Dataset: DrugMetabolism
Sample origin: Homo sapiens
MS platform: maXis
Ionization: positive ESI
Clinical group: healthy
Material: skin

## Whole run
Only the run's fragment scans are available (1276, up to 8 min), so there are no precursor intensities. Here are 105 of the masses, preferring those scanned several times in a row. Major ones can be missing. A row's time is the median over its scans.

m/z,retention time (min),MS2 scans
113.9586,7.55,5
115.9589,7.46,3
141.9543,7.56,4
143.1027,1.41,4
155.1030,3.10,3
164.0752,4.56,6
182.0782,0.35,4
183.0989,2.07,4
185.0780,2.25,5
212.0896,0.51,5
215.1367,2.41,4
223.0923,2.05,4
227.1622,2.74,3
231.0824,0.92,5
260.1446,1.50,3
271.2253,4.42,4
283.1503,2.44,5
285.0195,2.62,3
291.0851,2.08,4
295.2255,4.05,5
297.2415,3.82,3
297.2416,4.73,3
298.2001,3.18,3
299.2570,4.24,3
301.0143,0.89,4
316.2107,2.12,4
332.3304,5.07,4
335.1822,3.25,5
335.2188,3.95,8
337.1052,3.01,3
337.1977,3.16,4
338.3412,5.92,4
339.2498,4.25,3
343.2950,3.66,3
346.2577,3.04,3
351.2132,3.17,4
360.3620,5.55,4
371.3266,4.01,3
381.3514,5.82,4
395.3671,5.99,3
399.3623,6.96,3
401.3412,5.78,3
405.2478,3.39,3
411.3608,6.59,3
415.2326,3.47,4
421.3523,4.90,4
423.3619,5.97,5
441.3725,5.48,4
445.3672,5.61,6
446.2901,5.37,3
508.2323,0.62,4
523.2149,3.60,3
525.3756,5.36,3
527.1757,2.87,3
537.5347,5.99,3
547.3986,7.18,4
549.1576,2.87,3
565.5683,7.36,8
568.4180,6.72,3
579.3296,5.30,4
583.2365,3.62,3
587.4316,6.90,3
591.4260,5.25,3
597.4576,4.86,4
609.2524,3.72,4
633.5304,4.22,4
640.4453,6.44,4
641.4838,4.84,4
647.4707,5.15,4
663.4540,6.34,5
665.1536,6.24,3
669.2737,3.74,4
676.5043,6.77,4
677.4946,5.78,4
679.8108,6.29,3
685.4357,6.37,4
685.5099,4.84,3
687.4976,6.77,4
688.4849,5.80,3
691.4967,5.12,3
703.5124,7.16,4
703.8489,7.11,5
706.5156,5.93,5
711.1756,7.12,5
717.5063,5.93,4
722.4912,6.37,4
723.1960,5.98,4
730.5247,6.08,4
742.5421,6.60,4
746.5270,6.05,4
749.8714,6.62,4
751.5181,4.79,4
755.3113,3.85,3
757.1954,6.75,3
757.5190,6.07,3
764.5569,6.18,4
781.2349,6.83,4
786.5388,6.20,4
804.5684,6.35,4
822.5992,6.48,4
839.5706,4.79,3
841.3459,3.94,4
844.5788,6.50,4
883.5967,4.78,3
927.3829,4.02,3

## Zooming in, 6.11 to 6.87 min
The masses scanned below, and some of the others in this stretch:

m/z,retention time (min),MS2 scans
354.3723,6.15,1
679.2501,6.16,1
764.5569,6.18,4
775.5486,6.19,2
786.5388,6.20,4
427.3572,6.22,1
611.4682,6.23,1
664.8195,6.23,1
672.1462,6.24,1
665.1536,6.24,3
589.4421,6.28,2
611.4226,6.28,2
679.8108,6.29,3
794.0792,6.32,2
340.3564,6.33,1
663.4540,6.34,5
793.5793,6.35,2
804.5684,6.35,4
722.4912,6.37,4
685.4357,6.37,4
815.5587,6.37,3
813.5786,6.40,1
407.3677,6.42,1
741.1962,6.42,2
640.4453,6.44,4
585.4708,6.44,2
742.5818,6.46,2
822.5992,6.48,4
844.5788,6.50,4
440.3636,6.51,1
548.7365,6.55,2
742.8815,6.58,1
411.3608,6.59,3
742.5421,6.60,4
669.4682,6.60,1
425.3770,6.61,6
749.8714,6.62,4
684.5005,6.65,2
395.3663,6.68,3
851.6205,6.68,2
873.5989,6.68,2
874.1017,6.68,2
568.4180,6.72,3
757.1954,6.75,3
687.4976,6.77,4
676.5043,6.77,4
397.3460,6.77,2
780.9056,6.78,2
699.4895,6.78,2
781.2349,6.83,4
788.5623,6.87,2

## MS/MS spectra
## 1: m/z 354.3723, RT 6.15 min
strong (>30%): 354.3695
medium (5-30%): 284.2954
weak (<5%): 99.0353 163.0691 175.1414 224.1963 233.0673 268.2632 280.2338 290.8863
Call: Tentative composition C23H48NO+. A better scan would help confirm this.

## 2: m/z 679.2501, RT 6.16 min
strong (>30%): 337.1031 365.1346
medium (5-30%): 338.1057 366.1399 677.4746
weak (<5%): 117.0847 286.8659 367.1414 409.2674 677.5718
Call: Formula candidates: C38H40NaO10+, score 0.09.

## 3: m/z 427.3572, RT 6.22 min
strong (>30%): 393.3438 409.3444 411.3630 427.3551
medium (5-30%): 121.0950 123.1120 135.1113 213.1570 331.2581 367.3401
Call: Precursor loses H2O to 409.3444. By mass alone: 121.0950 C4H13N2O2+.

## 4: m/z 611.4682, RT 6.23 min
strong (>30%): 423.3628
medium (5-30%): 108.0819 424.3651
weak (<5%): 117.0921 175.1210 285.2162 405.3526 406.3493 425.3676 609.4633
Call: Likely formula C39H62O5 ([M+H]+, ion C39H63O5+). A better scan would help confirm this.
Fragment ions: 423.3628 C30H47O+

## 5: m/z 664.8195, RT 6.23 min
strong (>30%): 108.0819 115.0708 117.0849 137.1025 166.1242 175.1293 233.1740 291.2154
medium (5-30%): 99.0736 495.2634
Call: By mass alone: 108.0819 C7H10N+.

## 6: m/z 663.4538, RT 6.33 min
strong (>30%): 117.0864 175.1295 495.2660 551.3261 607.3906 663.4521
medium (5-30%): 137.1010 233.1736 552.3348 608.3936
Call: Tentatively Tris(2,4-di-tert-butylphenyl)phosphate, CC(C)(C)c1ccc(OP(=O)(Oc2ccc(C(C)(C)C)cc2C(C)(C)C)Oc2ccc(C(C)(C)C)cc2C(C)(C)C)c(C(C)(C)C)c1 or a related isomer (C42H63O4P, [M+H]+). A better scan would help confirm this.
Fragment ions: 495.2660 C30H40O4P+ | 551.3261 C34H48O4P+ | 607.3906 C38H56O4P+ loss of C4H8 | 663.4521 precursor
Chance of each structure for C42H63O4P [M+H]+: Tris(2,4-di-tert-butylphenyl)phosphate, CC(C)(C)c1ccc(OP(=O)(Oc2ccc(C(C)(C)C)cc2C(C)(C)C)Oc2ccc(C(C)(C)C)cc2C(C)(C)C)c(C(C)(C)C)c1 46% | tris(2,6-ditert-butylphenyl) phosphate, CC(C)(C)c1cccc(C(C)(C)C)c1OP(=O)(Oc1c(C(C)(C)C)cccc1C(C)(C)C)Oc1c(C(C)(C)C)cccc1C(C)(C)C 5% | other 49%

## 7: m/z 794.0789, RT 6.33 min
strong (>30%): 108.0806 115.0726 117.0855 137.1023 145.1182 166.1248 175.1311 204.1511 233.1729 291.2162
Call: By mass alone: 108.0806 C7H10N+.

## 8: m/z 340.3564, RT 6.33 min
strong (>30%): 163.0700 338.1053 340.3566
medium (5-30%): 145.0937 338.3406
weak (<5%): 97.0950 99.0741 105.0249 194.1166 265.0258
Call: Tentative composition C22H46NO+. A better scan would help confirm this.

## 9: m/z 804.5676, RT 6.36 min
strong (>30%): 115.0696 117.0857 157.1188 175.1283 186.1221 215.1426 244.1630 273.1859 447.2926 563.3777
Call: Tentative composition C45H79N3O7P+. This ion alone may not settle the call.
Fragment ions: 186.1221 C8H16N3O2+ | 215.1426 C15H19O+ | 244.1630 C11H22N3O3+ | 273.1859 C18H25O2+

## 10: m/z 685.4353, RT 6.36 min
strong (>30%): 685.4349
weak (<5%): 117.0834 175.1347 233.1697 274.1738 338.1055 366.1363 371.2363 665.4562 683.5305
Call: Comes out with scan 6, and together they fit one molecule, C42H63O4P, as [M+H]+ there and [M+Na]+ here. So this ion is probably C42H63NaO4P+.

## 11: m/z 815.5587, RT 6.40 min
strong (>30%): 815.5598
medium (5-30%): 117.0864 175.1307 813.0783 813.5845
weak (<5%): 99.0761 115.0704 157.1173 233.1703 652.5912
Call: Tentative composition C46H81NaO8P+. This ion alone may not settle the call.

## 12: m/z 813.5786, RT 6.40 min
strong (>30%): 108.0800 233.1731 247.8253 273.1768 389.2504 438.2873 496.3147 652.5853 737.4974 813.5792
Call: Tentative composition C47H83NaO7P+. This ion alone may not settle the call.

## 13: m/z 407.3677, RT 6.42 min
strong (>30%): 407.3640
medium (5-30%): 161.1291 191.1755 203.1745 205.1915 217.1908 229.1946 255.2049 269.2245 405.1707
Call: Composition C30H47+; not identified further. A better scan would help confirm this.

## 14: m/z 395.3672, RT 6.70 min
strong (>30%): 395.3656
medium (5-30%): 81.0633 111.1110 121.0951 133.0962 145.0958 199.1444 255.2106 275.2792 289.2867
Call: Tentative composition C29H47+. A better scan would help confirm this.

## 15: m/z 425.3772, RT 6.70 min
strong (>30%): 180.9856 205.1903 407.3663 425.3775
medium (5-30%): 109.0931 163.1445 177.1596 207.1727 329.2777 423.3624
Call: Tentative composition C30H49O+. Much of the strong signal is not assigned to this ion.

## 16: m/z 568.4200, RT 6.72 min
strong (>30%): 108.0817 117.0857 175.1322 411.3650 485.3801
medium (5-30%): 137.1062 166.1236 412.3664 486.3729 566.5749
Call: By mass alone: 166.1236 C10H16NO+, 108.0817 C7H10N+.

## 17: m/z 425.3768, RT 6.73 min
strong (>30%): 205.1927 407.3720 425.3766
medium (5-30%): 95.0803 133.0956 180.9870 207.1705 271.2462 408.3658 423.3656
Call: Composition C30H49O+; not identified further.

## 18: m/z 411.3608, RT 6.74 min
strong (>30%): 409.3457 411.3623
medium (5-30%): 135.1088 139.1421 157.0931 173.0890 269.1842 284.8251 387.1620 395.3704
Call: Tentative composition C29H47O+. A better scan would help confirm this.

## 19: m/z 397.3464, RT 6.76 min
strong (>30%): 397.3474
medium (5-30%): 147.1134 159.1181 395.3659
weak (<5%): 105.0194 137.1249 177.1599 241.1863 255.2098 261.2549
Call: Composition C28H45O+; not identified further. A better scan would help confirm this.

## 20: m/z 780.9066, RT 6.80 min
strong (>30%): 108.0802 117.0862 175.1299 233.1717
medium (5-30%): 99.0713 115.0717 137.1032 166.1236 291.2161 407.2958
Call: By mass alone: 166.1236 C10H16NO+.

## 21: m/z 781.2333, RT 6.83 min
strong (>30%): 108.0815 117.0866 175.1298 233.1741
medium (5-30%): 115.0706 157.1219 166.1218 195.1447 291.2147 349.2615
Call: By mass alone: 108.0815 C7H10N+.

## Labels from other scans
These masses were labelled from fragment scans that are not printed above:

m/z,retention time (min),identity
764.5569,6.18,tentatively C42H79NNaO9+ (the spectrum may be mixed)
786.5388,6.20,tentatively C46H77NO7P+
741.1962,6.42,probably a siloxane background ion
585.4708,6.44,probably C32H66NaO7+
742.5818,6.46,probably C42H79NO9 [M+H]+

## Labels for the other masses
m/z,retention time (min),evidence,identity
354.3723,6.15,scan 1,tentatively C23H48NO+
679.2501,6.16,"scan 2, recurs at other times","unassigned (perhaps background, or a peak's tail)"
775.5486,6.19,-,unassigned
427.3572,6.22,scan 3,unassigned
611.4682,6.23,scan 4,probably C39H62O5 [M+H]+
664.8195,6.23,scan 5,unassigned
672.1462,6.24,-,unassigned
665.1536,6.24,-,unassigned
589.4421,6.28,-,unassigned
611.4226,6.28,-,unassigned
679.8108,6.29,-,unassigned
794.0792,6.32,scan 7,unassigned
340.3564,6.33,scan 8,tentatively C22H46NO+
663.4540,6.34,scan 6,"tentatively Tris(2,4-di-tert-butylphenyl)phosphate or an isomer, C42H63O4P [M+H]+, usually a lab contaminant"
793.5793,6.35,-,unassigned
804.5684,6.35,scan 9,tentatively C45H79N3O7P+
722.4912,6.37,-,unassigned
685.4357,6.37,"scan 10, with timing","probably [M+Na]+ of the molecule that gives 663.4540 (tentatively Tris(2,4-di-tert-butylphenyl)phosphate or an isomer), usually a lab contaminant"
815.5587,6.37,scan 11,tentatively C46H81NaO8P+
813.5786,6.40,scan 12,tentatively C47H83NaO7P+
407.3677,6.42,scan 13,probably C30H47+
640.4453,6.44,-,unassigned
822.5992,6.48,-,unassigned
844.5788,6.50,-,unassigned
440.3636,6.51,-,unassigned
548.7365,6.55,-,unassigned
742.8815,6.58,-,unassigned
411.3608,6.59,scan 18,tentatively C29H47O+
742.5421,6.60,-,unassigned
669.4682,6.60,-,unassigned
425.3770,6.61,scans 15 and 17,tentatively C30H49O+ (the spectrum may be mixed)
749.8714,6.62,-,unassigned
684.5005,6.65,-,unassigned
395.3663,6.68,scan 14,tentatively C29H47+
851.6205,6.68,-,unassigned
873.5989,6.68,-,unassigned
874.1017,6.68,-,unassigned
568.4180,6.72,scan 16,unassigned
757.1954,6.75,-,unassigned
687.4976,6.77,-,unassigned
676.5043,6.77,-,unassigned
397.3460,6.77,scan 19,probably C28H45O+
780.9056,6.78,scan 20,unassigned
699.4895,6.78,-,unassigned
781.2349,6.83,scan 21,unassigned
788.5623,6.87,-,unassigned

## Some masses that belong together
- At 6.34 min, 2 masses probably come from one molecule, tentatively Tris(2,4-di-tert-butylphenyl)phosphate or an isomer (C42H63O4P), usually a lab contaminant: 663.4540 [M+H]+ and 685.4357 [M+Na]+.